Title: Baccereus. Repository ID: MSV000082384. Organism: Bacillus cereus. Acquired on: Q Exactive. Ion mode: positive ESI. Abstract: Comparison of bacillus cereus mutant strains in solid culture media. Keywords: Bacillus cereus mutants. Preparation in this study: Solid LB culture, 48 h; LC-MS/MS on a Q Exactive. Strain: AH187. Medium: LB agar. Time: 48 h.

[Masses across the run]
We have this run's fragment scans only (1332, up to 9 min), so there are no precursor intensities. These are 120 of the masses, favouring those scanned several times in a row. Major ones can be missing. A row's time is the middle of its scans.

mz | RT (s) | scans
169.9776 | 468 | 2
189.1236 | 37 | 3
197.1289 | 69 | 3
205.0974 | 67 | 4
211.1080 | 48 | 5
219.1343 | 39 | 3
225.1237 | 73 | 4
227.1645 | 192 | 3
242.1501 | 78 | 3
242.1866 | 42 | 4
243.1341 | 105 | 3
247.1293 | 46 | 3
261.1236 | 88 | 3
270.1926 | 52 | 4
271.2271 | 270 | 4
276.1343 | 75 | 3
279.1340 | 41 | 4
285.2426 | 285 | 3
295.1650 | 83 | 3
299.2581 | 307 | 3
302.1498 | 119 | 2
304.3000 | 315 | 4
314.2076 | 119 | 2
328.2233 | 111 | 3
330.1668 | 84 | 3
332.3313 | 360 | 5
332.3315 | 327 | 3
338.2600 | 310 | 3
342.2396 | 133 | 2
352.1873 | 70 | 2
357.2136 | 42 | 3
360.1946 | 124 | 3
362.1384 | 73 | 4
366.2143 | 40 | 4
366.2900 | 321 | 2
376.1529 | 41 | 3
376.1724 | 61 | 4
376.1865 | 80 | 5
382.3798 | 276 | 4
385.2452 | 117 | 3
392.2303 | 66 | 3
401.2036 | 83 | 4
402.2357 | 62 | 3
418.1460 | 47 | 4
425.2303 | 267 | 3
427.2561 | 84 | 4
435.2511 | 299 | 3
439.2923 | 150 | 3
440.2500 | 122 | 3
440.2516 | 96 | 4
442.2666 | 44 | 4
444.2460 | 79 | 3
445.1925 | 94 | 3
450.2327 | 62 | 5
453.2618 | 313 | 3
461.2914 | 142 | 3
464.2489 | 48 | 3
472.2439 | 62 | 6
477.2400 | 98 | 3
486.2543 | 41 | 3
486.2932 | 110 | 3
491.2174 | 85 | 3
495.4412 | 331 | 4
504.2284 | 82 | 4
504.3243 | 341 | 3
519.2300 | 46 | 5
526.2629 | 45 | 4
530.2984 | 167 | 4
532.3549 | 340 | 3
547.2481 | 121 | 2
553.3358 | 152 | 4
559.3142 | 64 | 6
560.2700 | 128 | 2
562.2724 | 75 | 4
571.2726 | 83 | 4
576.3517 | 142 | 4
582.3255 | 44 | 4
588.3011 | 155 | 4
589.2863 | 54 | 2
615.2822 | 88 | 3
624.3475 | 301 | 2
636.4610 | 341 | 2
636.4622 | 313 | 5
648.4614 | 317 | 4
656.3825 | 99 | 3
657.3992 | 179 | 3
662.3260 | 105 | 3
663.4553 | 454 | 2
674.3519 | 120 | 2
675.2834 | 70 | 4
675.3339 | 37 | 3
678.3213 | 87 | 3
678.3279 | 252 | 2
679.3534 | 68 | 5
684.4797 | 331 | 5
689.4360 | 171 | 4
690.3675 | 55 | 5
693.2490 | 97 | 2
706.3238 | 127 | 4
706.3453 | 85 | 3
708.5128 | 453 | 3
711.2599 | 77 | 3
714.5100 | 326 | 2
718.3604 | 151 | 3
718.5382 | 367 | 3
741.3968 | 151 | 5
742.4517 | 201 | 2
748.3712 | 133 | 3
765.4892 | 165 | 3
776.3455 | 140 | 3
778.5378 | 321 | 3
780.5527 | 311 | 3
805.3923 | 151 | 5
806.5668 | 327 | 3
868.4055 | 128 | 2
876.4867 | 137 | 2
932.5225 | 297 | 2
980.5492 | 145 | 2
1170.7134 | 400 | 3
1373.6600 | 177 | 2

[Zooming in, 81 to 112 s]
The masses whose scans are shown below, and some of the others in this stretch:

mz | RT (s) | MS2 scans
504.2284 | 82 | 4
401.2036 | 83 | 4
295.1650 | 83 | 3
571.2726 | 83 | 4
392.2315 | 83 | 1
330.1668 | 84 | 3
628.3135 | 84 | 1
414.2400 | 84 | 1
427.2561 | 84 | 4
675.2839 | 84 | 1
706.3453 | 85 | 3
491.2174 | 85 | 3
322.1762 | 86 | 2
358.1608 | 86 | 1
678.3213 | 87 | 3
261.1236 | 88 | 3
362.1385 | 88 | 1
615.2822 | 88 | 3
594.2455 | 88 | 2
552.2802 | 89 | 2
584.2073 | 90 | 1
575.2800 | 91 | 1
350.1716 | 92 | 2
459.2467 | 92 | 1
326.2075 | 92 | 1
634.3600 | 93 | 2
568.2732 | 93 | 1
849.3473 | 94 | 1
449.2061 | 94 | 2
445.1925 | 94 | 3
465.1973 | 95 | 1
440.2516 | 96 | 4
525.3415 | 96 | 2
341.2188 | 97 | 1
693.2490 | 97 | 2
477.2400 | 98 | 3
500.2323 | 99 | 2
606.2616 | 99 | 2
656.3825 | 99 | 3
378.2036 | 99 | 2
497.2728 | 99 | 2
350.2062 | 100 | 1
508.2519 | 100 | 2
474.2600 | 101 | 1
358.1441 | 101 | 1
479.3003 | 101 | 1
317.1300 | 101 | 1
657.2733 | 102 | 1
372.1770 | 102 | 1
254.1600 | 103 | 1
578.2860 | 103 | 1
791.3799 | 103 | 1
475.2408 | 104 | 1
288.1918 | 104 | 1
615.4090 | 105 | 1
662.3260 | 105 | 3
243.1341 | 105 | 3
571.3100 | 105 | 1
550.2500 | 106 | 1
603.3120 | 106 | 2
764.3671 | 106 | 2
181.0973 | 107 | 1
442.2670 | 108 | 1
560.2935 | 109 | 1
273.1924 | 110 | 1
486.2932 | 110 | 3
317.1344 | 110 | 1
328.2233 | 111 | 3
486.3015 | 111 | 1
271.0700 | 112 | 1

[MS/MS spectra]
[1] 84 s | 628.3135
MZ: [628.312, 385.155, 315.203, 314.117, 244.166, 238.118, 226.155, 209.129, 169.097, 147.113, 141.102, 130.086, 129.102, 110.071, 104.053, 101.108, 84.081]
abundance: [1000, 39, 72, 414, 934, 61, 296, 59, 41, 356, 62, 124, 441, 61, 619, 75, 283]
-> Likely formula C27H45N7O8S ([M+H]+, ion C27H46N7O8S+). Class: Polypeptides.
Peak formulas, by exact mass:
84.081 = C5H10N+
101.108 = C5H13N2+
104.053 = C4H10NS+
110.071 = C5H8N3+
129.102 = C6H13N2O+
130.086 = C6H12NO2+
141.102 = C7H13N2O+
147.113 = C6H15N2O2+
169.097 = C8H13N2O2+
209.129 = C11H17N2O2+
226.155 = C11H20N3O2+
238.118 = C11H16N3O3+
244.166 = C11H22N3O3+
315.203 = C14H27N4O4+
385.155 = C16H25N4O5S+
628.312 = C27H46N7O8S+ (precursor)
Ranked candidates for C27H45N7O8S [M+H]+:
CSCCC(NC(=O)C(C)NC(=O)C1CCC(=O)N1)C(=O)NC(C)C(=O)N1CCCC1C(=O)NC(CCCCN)C(=O)O (in silico), p=0.20
not listed, p=0.80

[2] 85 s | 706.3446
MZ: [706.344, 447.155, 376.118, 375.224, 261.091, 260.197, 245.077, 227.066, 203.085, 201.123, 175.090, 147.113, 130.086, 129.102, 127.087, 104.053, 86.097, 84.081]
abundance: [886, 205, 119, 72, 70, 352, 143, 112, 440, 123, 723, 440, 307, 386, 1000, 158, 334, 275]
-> Likely formula C29H51N7O11S ([M+H]+, ion C29H52N7O11S+).
Peak formulas, by exact mass:
84.081 = C5H10N+
86.097 = C5H12N+
104.053 = C4H10NS+
127.087 = C6H11N2O+
129.102 = C6H13N2O+
130.086 = C6H12NO2+
147.113 = C6H15N2O2+
175.090 = C7H15N2OS+
201.123 = C9H17N2O3+
227.066 = C9H11N2O5+
245.077 = C9H13N2O6+
260.197 = C12H26N3O3+
375.224 = C16H31N4O6+
447.155 = C17H27N4O8S+
706.344 = C29H52N7O11S+ (precursor)

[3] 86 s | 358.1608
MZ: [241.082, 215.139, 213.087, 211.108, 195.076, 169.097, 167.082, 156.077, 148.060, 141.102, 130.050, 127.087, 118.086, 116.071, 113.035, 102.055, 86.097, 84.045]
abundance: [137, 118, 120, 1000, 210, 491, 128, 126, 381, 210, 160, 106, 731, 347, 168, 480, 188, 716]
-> Level 4: C15H24N3O7+.
Peak formulas, by exact mass:
84.045 = C4H6NO+
86.097 = C5H12N+
102.055 = C4H8NO2+
113.035 = C4H5N2O2+
116.071 = C5H10NO2+
118.086 = C5H12NO2+
127.087 = C6H11N2O+
130.050 = C5H8NO3+
141.102 = C7H13N2O+
148.060 = C5H10NO4+
156.077 = C6H10N3O2+
167.082 = C8H11N2O2+ (C7H13NO5 lost)
169.097 = C8H13N2O2+ (C7H11NO5 lost)
195.076 = C9H11N2O3+ (C6H13NO4 lost)
211.108 = C10H15N2O3+ (C5H9NO4 lost)
213.087 = C9H13N2O4+ (C6H11NO3 lost)
215.139 = C10H19N2O3+ (C5H5NO4 lost)
241.082 = C10H13N2O5+ (C5H11NO2 lost)

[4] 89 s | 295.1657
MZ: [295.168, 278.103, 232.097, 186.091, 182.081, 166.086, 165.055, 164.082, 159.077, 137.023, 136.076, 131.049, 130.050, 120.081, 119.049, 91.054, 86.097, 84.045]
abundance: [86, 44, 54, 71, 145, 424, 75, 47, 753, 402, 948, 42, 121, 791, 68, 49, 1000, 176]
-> Ion formula C15H23N2O4+; adduct and structure open.
Peak formulas, by exact mass:
84.045 = C4H6NO+
86.097 = C5H12N+
91.054 = C7H7+
119.049 = C8H7O+ (C7H16N2O3 lost)
120.081 = C8H10N+ (C7H13NO4 lost)
130.050 = C5H8NO3+ (C10H15NO lost)
131.049 = C9H7O+ (C6H16N2O3 lost)
136.076 = C8H10NO+ (C7H13NO3 lost)
137.023 = C7H5O3+ (C8H18N2O lost)
159.077 = C6H11N2O3+ (C9H12O lost)
165.055 = C9H9O3+ (C6H14N2O lost)
166.086 = C9H12NO2+ (C6H11NO2 lost)
182.081 = C9H12NO3+ (C6H11NO lost)
186.091 = C12H12NO+
232.097 = C13H14NO3+
295.168 = C15H23N2O4+ (precursor)

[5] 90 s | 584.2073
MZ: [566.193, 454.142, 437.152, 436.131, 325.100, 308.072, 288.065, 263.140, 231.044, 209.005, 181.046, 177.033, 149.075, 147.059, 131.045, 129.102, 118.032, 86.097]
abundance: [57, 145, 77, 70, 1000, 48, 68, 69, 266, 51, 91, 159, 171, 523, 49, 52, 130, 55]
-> Likely formula C21H37N5O10S2 ([M+H]+, ion C21H38N5O10S2+).
Peak formulas, by exact mass:
86.097 = C5H12N+
118.032 = C4H8NOS+
129.102 = C6H13N2O+
131.045 = C4H7N2O3+
147.059 = C5H11N2OS+
149.075 = C5H13N2OS+
263.140 = C14H19N2O3+
454.142 = C15H28N5O7S2+ (C6H10O3 lost)
Ranked candidates for C21H37N5O10S2 [M+H]+:
CC(C)(CO)C(O)C(=O)NCCC(=O)NCCSSCC(NC(=O)CCC(N)C(=O)O)C(=O)NCC(=O)O (in silico), p=0.20
not listed, p=0.80

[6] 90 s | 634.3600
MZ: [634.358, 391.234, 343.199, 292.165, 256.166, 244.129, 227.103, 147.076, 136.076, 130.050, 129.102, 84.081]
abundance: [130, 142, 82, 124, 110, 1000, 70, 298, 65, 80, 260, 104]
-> Likely formula C30H47N7O8 ([M+H]+, ion C30H48N7O8+).
Peak formulas, by exact mass:
84.081 = C5H10N+
129.102 = C6H13N2O+
130.050 = C5H8NO3+
136.076 = C8H10NO+
147.076 = C5H11N2O3+
227.103 = C10H15N2O4+
244.129 = C10H18N3O4+
256.166 = C12H22N3O3+
292.165 = C15H22N3O3+
343.199 = C15H27N4O5+
634.358 = C30H48N7O8+ (precursor)
Ranked candidates for C30H47N7O8 [M+H]+:
CC(C)C(NC(=O)C(CCCCN)NC(=O)C(N)Cc1ccc(O)cc1)C(=O)N1CCCC1C(=O)NC(CCC(N)=O)C(=O)O (in silico), p=0.21
CC(C)C(NC(=O)C(Cc1ccc(O)cc1)NC(=O)C(N)CCCCN)C(=O)N1CCCC1C(=O)NC(CCC(N)=O)C(=O)O (in silico), p=0.04
not listed, p=0.75

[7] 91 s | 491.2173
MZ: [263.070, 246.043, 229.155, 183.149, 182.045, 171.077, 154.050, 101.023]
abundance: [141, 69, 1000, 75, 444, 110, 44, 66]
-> Ion formula C20H35N4O8S+; adduct and structure open. Class: Polypeptides.
Peak formulas, by exact mass:
101.023 = C4H5O3+
154.050 = C7H8NO3+
171.077 = C7H11N2O3+
182.045 = C8H8NO4+
183.149 = C10H19N2O+
229.155 = C11H21N2O3+
246.043 = C9H12NO5S+

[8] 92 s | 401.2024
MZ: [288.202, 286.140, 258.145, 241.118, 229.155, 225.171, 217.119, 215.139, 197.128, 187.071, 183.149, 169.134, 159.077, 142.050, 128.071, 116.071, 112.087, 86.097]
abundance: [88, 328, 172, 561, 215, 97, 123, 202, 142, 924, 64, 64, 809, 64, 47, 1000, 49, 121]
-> Likely formula C17H28N4O7 ([M+H]+, ion C17H29N4O7+).
Peak formulas, by exact mass:
86.097 = C5H12N+
112.087 = C5H10N3+
116.071 = C5H10NO2+
128.071 = C6H10NO2+
142.050 = C6H8NO3+
159.077 = C6H11N2O3+
169.134 = C9H17N2O+
183.149 = C10H19N2O+
187.071 = C7H11N2O4+
197.128 = C10H17N2O2+
215.139 = C10H19N2O3+ (C7H10N2O4 lost)
217.119 = C9H17N2O4+ (C8H12N2O3 lost)
225.171 = C11H21N4O+ (C6H8O6 lost)
229.155 = C11H21N2O3+ (C6H8N2O4 lost)
241.118 = C11H17N2O4+ (C6H12N2O3 lost)
258.145 = C11H20N3O4+ (C6H9NO3 lost)
286.140 = C12H20N3O5+ (C5H9NO2 lost)

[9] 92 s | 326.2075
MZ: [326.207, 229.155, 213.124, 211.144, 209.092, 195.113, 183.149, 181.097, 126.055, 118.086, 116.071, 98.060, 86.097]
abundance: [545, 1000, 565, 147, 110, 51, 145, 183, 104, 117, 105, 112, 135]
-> Likely formula C16H27N3O4 ([M+H]+, ion C16H28N3O4+).
Peak formulas, by exact mass:
86.097 = C5H12N+
98.060 = C5H8NO+
116.071 = C5H10NO2+
118.086 = C5H12NO2+
126.055 = C6H8NO2+
181.097 = C9H13N2O2+ (C7H15NO2 lost)
183.149 = C10H19N2O+ (C6H9NO3 lost)
195.113 = C10H15N2O2+ (C6H13NO2 lost)
209.092 = C10H13N2O3+ (C6H15NO lost)
211.144 = C11H19N2O2+ (C5H9NO2 lost)
213.124 = C10H17N2O3+ (C6H11NO lost)
229.155 = C11H21N2O3+ (C5H7NO lost)
326.207 = C16H28N3O4+ (precursor)
Ranked candidates for C16H27N3O4 [M+H]+:
Pro-Pro-Ile, CCC(C)C(NC(=O)C1CCCN1C(=O)C1CCCN1)C(=O)O, p=0.20
Pro-Pro-Leu, CC(C)CC(NC(=O)C1CCCN1C(=O)C1CCCN1)C(=O)O, p=0.08
not listed, p=0.72

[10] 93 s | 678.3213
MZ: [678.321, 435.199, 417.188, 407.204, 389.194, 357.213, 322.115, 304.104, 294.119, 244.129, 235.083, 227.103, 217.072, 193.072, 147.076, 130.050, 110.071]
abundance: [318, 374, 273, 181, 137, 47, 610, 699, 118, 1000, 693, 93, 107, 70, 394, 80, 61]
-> Tentative composition C29H44N9O10+.
Peak formulas, by exact mass:
110.071 = C5H8N3+
130.050 = C5H8NO3+
147.076 = C5H11N2O3+
193.072 = C8H9N4O2+
217.072 = C10H9N4O2+
227.103 = C10H15N2O4+
235.083 = C10H11N4O3+
244.129 = C10H18N3O4+
678.321 = C29H44N9O10+ (precursor)

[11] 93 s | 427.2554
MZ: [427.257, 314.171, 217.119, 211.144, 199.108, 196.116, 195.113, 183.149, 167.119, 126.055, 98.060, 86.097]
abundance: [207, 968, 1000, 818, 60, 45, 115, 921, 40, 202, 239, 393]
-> Likely formula C20H34N4O6 ([M+H]+, ion C20H35N4O6+).
Peak formulas, by exact mass:
86.097 = C5H12N+
98.060 = C5H8NO+
126.055 = C6H8NO2+
167.119 = C9H15N2O+
183.149 = C10H19N2O+
195.113 = C10H15N2O2+
199.108 = C9H15N2O3+
211.144 = C11H19N2O2+
217.119 = C9H17N2O4+
314.171 = C14H24N3O5+ (C6H11NO lost)
427.257 = C20H35N4O6+ (precursor)
Ranked candidates for C20H34N4O6 [M+H]+:
CC(C)CC(N)C(=O)N1CCCC1C(=O)N1CCCC1C(=O)NC(C(=O)O)C(C)O (in silico), p=0.12
CCC(C)C(N)C(=O)N1CCCC1C(=O)N1CCCC1C(=O)NC(C(=O)O)C(C)O (in silico), p=0.08
not listed, p=0.80

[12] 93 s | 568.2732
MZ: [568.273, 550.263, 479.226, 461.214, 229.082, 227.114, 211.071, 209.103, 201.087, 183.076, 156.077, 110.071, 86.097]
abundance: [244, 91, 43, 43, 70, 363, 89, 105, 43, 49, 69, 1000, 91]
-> Likely formula C24H37N7O9 ([M+H]+, ion C24H38N7O9+).
Peak formulas, by exact mass:
86.097 = C5H12N+
110.071 = C5H8N3+
156.077 = C6H10N3O2+
183.076 = C8H11N2O3+
201.087 = C8H13N2O4+
209.103 = C9H13N4O2+
211.071 = C9H11N2O4+
227.114 = C9H15N4O3+
229.082 = C9H13N2O5+
461.214 = C21H29N6O6+ (C3H9NO3 lost)
479.226 = C21H31N6O7+ (C3H7NO2 lost)
550.263 = C24H36N7O8+ (H2O lost)
568.273 = C24H38N7O9+ (precursor)

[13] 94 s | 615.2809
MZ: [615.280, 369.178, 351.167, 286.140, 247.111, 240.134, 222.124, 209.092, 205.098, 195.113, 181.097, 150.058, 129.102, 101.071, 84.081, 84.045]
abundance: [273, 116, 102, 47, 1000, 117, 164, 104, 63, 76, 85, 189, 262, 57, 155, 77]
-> Likely formula C26H42N6O9S ([M+H]+, ion C26H43N6O9S+). Class: Polypeptides.
Peak formulas, by exact mass:
84.045 = C4H6NO+
84.081 = C5H10N+
101.071 = C4H9N2O+
129.102 = C6H13N2O+
150.058 = C5H12NO2S+
181.097 = C9H13N2O2+
195.113 = C10H15N2O2+
205.098 = C11H13N2O2+
209.092 = C10H13N2O3+
222.124 = C11H16N3O2+
240.134 = C11H18N3O3+
286.140 = C12H20N3O5+
369.178 = C16H25N4O6+
615.280 = C26H43N6O9S+ (precursor)
Ranked candidates for C26H42N6O9S [M+H]+:
CSCCC(NC(=O)C1CCCN1C(=O)C(CCC(=O)O)NC(=O)C(CCCCN)NC(=O)C1CCC(=O)N1)C(=O)O (in silico), p=0.23
not listed, p=0.77

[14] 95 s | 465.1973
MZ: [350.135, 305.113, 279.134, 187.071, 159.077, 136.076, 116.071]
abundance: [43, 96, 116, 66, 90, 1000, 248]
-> Likely formula C21H28N4O8 ([M+H]+, ion C21H29N4O8+).
Peak formulas, by exact mass:
116.071 = C5H10NO2+
136.076 = C8H10NO+
159.077 = C6H11N2O3+
187.071 = C7H11N2O4+
279.134 = C14H19N2O4+ (C7H10N2O4 lost)
305.113 = C15H17N2O5+ (C6H12N2O3 lost)
350.135 = C16H20N3O6+ (C5H9NO2 lost)

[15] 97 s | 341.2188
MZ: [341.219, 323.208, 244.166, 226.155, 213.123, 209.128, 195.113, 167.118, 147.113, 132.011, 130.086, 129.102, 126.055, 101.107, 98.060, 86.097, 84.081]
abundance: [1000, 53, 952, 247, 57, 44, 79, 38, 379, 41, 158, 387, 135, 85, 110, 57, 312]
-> Ion formula C16H29N4O4+; adduct and structure open. Class: Polypeptides.
Peak formulas, by exact mass:
84.081 = C5H10N+
86.097 = C5H12N+
98.060 = C5H8NO+
101.107 = C5H13N2+
126.055 = C6H8NO2+
129.102 = C6H13N2O+
130.086 = C6H12NO2+
147.113 = C6H15N2O2+ (C10H14N2O2 lost)
167.118 = C9H15N2O+ (C7H14N2O3 lost)
195.113 = C10H15N2O2+ (C6H14N2O2 lost)
209.128 = C11H17N2O2+ (C5H12N2O2 lost)
213.123 = C10H17N2O3+ (C6H12N2O lost)
226.155 = C11H20N3O2+ (C5H9NO2 lost)
244.166 = C11H22N3O3+ (C5H7NO lost)
323.208 = C16H27N4O3+ (H2O lost)
341.219 = C16H29N4O4+ (precursor)

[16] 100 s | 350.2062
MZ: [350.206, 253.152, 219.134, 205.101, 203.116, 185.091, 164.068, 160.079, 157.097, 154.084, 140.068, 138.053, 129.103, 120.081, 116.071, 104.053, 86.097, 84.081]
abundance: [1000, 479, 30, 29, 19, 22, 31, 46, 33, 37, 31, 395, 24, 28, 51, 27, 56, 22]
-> Likely formula C16H29N3O4 ([M+Na]+, ion C16H29N3NaO4+). Class: Carboxylic acids and derivatives.
Peak formulas, by exact mass:
84.081 = C5H10N+
86.097 = C5H12N+
116.071 = C5H10NO2+
120.081 = C8H10N+
129.103 = C6H13N2O+
138.053 = C5H9NNaO2+
140.068 = C5H11NNaO2+
154.084 = C6H13NNaO2+ (C10H16N2O2 lost)
157.097 = C7H13N2O2+ (C9H16NNaO2 lost)
164.068 = C7H11NNaO2+ (C9H18N2O2 lost)
185.091 = C8H13N2O3+ (C8H16NNaO lost)
203.116 = C10H16N2NaO+ (C6H13NO3 lost)
219.134 = C9H19N2O4+ (C7H10NNa lost)
253.152 = C11H22N2NaO3+ (C5H7NO lost)
350.206 = C16H29N3NaO4+ (precursor)
Ranked candidates for C16H29N3O4 [M+Na]+:
Val-Leu-Pro, CC(C)CC(NC(=O)C(N)C(C)C)C(=O)N1CCCC1C(=O)O, p=0.22
Val-Ile-Pro, CCC(C)C(NC(=O)C(N)C(C)C)C(=O)N1CCCC1C(=O)O, p=0.14
not listed, p=0.64

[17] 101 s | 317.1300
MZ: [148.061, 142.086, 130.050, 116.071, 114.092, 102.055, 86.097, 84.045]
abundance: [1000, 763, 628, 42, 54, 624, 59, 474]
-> By mass alone: 114.092 C6H12NO+, 102.055 C4H8NO2+, 86.097 C5H12N+, 84.045 C4H6NO+. Often a marker: 84.045 (glutamate or glutamine fragment); isomers are possible.

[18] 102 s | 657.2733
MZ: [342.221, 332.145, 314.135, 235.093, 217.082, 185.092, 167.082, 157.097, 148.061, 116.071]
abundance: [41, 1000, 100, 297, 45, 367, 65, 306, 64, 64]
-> Ion formula C27H41N6O13+; adduct and structure open.
Peak formulas, by exact mass:
116.071 = C5H10NO2+
148.061 = C5H10NO4+
157.097 = C7H13N2O2+
167.082 = C8H11N2O2+
185.092 = C8H13N2O3+
217.082 = C8H13N2O5+
235.093 = C8H15N2O6+
314.135 = C13H20N3O6+
332.145 = C13H22N3O7+

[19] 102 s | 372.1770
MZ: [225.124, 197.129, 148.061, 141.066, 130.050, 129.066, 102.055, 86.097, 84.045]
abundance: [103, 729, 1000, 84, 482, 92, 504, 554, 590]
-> Likely formula C16H25N3O7 ([M+H]+, ion C16H26N3O7+). Class: Polypeptides.
Peak formulas, by exact mass:
84.045 = C4H6NO+
86.097 = C5H12N+
102.055 = C4H8NO2+
129.066 = C5H9N2O2+
130.050 = C5H8NO3+
141.066 = C6H9N2O2+
148.061 = C5H10NO4+
197.129 = C10H17N2O2+ (C6H9NO5 lost)
225.124 = C11H17N2O3+ (C5H9NO4 lost)
Ranked candidates:
CC(C)CC(NC(=O)C1CCC(=O)N1)C(=O)NC(CCC(=O)O)C(=O)O as [M+H]+ (in silico), p=0.15
Glu-Leu-Glu, CC(C)CC(NC(=O)C(N)CCC(=O)O)C(=O)NC(CCC(=O)O)C(=O)O as [M+H-H2O]+, p=0.10
not listed, p=0.75

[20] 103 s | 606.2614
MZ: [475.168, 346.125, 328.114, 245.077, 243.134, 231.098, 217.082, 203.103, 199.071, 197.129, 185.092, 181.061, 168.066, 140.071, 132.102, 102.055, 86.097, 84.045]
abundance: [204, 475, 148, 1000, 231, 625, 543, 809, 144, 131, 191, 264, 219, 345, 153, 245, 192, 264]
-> Likely formula C24H39N5O13 ([M+H]+, ion C24H40N5O13+). Class: Carboxylic acids and derivatives.
Peak formulas, by exact mass:
84.045 = C4H6NO+
86.097 = C5H12N+
102.055 = C4H8NO2+
132.102 = C6H14NO2+
140.071 = C7H10NO2+
168.066 = C8H10NO3+
181.061 = C8H9N2O3+
185.092 = C8H13N2O3+
197.129 = C10H17N2O2+
199.071 = C8H11N2O4+
203.103 = C8H15N2O4+
217.082 = C8H13N2O5+
231.098 = C9H15N2O5+
243.134 = C11H19N2O4+
245.077 = C9H13N2O6+
328.114 = C13H18N3O7+
346.125 = C13H20N3O8+
475.168 = C18H27N4O11+ (C6H13NO2 lost)

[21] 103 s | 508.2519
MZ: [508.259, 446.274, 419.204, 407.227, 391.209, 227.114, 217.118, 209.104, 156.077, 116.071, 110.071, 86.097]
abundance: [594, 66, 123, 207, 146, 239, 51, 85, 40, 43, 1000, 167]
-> By mass alone: 110.071 C5H8N3+, 86.097 C5H12N+. Often a marker: 110.071 (histidine immonium), 86.097 (leucine or isoleucine immonium); isomers are possible.

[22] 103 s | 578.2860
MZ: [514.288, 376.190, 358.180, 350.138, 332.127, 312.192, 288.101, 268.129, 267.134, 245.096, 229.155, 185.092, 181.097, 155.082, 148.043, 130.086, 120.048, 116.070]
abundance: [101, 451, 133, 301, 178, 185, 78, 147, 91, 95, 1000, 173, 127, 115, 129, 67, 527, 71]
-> Likely formula C24H43N5O9S ([M+H]+, ion C24H44N5O9S+).
Peak formulas, by exact mass:
116.070 = C5H10NO2+
120.048 = C4H10NOS+
130.086 = C6H12NO2+
148.043 = C5H10NO2S+
155.082 = C7H11N2O2+
181.097 = C9H13N2O2+
185.092 = C8H13N2O3+
229.155 = C11H21N2O3+
267.134 = C13H19N2O4+
268.129 = C12H18N3O4+
312.192 = C15H26N3O4+
332.127 = C13H22N3O5S+
350.138 = C13H24N3O6S+
358.180 = C16H28N3O4S+
376.190 = C16H30N3O5S+
514.288 = C23H40N5O8+ (CH4OS lost)

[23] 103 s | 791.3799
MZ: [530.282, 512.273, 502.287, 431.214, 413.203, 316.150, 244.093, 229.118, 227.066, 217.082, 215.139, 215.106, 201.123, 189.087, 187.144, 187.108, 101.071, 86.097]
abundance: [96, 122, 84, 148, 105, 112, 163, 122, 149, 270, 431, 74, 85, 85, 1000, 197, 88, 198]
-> Likely formula C32H54N8O15 ([M+H]+, ion C32H55N8O15+). Class: Carboxylic acids and derivatives.
Peak formulas, by exact mass:
86.097 = C5H12N+
101.071 = C4H9N2O+
187.108 = C8H15N2O3+
187.144 = C9H19N2O2+
189.087 = C7H13N2O4+
201.123 = C9H17N2O3+
215.139 = C10H19N2O3+
217.082 = C8H13N2O5+
227.066 = C9H11N2O5+
229.118 = C10H17N2O4+
244.093 = C9H14N3O5+
316.150 = C13H22N3O6+

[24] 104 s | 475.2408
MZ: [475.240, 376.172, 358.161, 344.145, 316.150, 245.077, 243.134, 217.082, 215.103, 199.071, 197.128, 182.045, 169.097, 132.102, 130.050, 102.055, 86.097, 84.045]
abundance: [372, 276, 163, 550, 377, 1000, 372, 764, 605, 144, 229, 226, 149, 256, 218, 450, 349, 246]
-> Likely formula C20H34N4O9 ([M+H]+, ion C20H35N4O9+).
Peak formulas, by exact mass:
84.045 = C4H6NO+
86.097 = C5H12N+
102.055 = C4H8NO2+
130.050 = C5H8NO3+
132.102 = C6H14NO2+
169.097 = C8H13N2O2+
182.045 = C8H8NO4+
197.128 = C10H17N2O2+
199.071 = C8H11N2O4+
215.103 = C9H15N2O4+
217.082 = C8H13N2O5+
243.134 = C11H19N2O4+
245.077 = C9H13N2O6+
316.150 = C13H22N3O6+ (C7H13NO3 lost)
344.145 = C14H22N3O7+ (C6H13NO2 lost)
358.161 = C15H24N3O7+ (C5H11NO2 lost)
376.172 = C15H26N3O8+ (C5H9NO lost)
475.240 = C20H35N4O9+ (precursor)
Ranked candidates for C20H34N4O9 [M+H]+:
CCC(C)C(NC(=O)C(CCC(=O)O)NC(=O)C(CC(=O)O)NC(=O)C(N)C(C)C)C(=O)O (in silico), p=0.07
CC(C)CC(NC(=O)C(CCC(=O)O)NC(=O)C(CC(=O)O)NC(=O)C(N)C(C)C)C(=O)O (in silico), p=0.04
not listed, p=0.89

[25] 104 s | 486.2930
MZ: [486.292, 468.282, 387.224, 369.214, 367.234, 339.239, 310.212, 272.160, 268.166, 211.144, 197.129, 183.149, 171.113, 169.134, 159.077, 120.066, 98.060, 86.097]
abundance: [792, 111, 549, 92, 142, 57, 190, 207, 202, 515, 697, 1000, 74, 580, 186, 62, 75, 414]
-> Likely formula C22H39N5O7 ([M+H]+, ion C22H40N5O7+).
Peak formulas, by exact mass:
86.097 = C5H12N+
98.060 = C5H8NO+
120.066 = C4H10NO3+
159.077 = C6H11N2O3+
169.134 = C9H17N2O+
171.113 = C8H15N2O2+
183.149 = C10H19N2O+
197.129 = C10H17N2O2+
211.144 = C11H19N2O2+
268.166 = C13H22N3O3+
272.160 = C12H22N3O4+
310.212 = C16H28N3O3+ (C6H12N2O4 lost)
367.234 = C18H31N4O4+ (C4H9NO3 lost)
369.214 = C17H29N4O5+ (C5H11NO2 lost)
387.224 = C17H31N4O6+ (C5H9NO lost)
468.282 = C22H38N5O6+ (H2O lost)
486.292 = C22H40N5O7+ (precursor)

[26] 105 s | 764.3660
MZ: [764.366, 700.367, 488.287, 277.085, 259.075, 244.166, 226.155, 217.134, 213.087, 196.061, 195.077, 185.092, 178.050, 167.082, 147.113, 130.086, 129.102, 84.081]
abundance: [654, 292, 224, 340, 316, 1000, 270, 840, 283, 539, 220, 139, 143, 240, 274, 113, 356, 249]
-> Likely formula C35H53N7O10S ([M+H]+, ion C35H54N7O10S+). Class: Polypeptides.
Peak formulas, by exact mass:
84.081 = C5H10N+
129.102 = C6H13N2O+
130.086 = C6H12NO2+
147.113 = C6H15N2O2+
167.082 = C8H11N2O2+
185.092 = C8H13N2O3+
195.077 = C9H11N2O3+
213.087 = C9H13N2O4+
217.134 = C13H17N2O+
226.155 = C11H20N3O2+
244.166 = C11H22N3O3+
700.367 = C34H50N7O9+ (CH4OS lost)
764.366 = C35H54N7O10S+ (precursor)
Ranked candidates for C35H53N7O10S [M+H]+:
CS(=O)CCC(NC(=O)C(N)CCC(=O)O)C(=O)N1CCCC1C(=O)NC(Cc1ccccc1)C(=O)N1CCCC1C(=O)NC(CCCCN)C(=O)O (in silico), p=0.23
not listed, p=0.77

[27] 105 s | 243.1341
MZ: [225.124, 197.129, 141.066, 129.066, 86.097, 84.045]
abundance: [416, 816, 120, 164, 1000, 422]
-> Ion formula C11H19N2O4+; adduct and structure open.
Peak formulas, by exact mass:
84.045 = C4H6NO+ (C7H13NO3 lost)
86.097 = C5H12N+ (C6H7NO4 lost)
129.066 = C5H9N2O2+ (C6H10O2 lost)
141.066 = C6H9N2O2+ (C5H10O2 lost)
197.129 = C10H17N2O2+ (CH2O2 lost)
225.124 = C11H17N2O3+ (H2O lost)

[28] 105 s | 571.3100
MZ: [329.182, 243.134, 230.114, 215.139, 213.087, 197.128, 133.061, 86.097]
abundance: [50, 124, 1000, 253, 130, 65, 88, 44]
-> Likely formula C25H42N6O9 ([M+H]+, ion C25H43N6O9+).
Peak formulas, by exact mass:
86.097 = C5H12N+
133.061 = C4H9N2O3+
197.128 = C10H17N2O2+
213.087 = C9H13N2O4+
215.139 = C10H19N2O3+
230.114 = C9H16N3O4+
243.134 = C11H19N2O4+
Ranked candidates for C25H42N6O9 [M+H]+:
CCC(C)C(NC(=O)C(N)CCC(=O)O)C(=O)NC(C(=O)N1CCCC1C(=O)NC(CC(N)=O)C(=O)O)C(C)C, p=0.49
not listed, p=0.51

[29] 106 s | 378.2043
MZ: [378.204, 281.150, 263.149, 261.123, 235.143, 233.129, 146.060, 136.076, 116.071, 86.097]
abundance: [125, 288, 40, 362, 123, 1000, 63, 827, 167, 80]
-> Likely formula C19H27N3O5 ([M+H]+, ion C19H28N3O5+).
Peak formulas, by exact mass:
86.097 = C5H12N+
116.071 = C5H10NO2+
136.076 = C8H10NO+
146.060 = C9H8NO+
233.129 = C13H17N2O2+ (C6H11NO3 lost)
261.123 = C14H17N2O3+ (C5H11NO2 lost)
281.150 = C14H21N2O4+ (C5H7NO lost)
378.204 = C19H28N3O5+ (precursor)
Ranked candidates for C19H27N3O5 [M+H]+:
Pro-Tyr-Val, CC(C)C(NC(=O)C(Cc1ccc(O)cc1)NC(=O)C1CCCN1)C(=O)O, p=0.48
not listed, p=0.52

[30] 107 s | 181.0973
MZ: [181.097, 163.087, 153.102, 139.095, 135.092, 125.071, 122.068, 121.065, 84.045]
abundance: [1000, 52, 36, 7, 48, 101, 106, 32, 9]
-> Ion formula C9H13N2O2+; adduct and structure open.
Peak formulas, by exact mass:
84.045 = C4H6NO+ (C5H7NO lost)
121.065 = C8H9O+ (CH4N2O lost)
125.071 = C6H9N2O+ (C3H4O lost)
135.092 = C8H11N2+ (CH2O2 lost)
153.102 = C8H13N2O+ (CO lost)
163.087 = C9H11N2O+ (H2O lost)
181.097 = C9H13N2O2+ (precursor)

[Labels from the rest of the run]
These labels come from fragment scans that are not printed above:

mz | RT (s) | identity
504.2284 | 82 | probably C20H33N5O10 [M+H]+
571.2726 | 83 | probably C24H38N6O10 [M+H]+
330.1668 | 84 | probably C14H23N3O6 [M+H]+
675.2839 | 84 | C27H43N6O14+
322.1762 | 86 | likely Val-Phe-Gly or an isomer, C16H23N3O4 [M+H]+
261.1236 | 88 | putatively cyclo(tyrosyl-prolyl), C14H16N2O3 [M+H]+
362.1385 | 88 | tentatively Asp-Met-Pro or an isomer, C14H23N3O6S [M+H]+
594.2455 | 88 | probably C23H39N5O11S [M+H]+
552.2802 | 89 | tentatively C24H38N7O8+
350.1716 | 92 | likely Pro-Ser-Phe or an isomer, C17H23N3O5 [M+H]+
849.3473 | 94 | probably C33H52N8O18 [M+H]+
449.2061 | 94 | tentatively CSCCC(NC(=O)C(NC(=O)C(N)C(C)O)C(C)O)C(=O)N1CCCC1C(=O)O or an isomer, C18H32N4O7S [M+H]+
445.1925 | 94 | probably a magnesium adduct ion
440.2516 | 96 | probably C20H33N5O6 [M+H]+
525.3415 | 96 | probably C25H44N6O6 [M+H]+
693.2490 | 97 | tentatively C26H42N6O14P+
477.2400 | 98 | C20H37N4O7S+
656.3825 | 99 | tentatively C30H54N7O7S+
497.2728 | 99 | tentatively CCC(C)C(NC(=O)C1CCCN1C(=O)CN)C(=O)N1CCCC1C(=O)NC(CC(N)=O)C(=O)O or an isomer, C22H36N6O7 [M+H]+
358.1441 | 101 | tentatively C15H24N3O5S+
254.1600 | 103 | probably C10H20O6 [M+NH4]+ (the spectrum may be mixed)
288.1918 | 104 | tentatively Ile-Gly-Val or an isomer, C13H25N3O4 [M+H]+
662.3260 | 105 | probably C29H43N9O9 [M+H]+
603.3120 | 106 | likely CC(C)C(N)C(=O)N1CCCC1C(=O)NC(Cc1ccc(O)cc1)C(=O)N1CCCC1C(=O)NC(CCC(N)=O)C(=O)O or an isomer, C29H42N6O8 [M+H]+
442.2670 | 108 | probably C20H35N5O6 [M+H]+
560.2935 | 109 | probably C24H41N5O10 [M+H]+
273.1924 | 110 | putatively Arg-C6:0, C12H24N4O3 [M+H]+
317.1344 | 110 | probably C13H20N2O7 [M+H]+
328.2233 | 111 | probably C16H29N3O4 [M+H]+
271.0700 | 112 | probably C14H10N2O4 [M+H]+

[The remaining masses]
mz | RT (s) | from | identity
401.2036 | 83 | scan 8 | probably C17H28N4O7 [M+H]+
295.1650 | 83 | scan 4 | C15H23N2O4+
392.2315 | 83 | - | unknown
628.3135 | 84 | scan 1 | probably C27H45N7O8S [M+H]+
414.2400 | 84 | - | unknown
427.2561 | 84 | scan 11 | probably C20H34N4O6 [M+H]+
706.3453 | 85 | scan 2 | probably C29H51N7O11S [M+H]+
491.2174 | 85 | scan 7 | C20H35N4O8S+
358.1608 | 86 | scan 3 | C15H24N3O7+
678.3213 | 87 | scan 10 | tentatively C29H44N9O10+
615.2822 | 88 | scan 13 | probably C26H42N6O9S [M+H]+
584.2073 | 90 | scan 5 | probably C21H37N5O10S2 [M+H]+
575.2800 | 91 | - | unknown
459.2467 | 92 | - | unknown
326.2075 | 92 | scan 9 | probably C16H27N3O4 [M+H]+
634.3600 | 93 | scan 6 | probably C30H47N7O8 [M+H]+
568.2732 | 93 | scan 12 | probably C24H37N7O9 [M+H]+
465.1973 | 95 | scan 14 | probably C21H28N4O8 [M+H]+
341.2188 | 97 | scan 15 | C16H29N4O4+
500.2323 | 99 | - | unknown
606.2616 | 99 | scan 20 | probably C24H39N5O13 [M+H]+
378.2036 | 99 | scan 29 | probably C19H27N3O5 [M+H]+
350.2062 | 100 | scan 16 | probably C16H29N3O4 [M+Na]+
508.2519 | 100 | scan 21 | unknown
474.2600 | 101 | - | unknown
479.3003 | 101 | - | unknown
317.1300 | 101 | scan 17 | unknown
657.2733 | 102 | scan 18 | C27H41N6O13+
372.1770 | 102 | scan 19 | probably C16H25N3O7 [M+H]+
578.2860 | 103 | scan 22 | probably C24H43N5O9S [M+H]+
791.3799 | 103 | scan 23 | probably C32H54N8O15 [M+H]+
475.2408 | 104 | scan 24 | probably C20H34N4O9 [M+H]+
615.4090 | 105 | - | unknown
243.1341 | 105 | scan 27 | C11H19N2O4+
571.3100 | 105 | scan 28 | probably C25H42N6O9 [M+H]+
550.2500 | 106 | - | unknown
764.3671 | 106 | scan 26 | probably C35H53N7O10S [M+H]+
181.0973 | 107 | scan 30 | C9H13N2O2+
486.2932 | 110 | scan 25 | probably C22H39N5O7 [M+H]+
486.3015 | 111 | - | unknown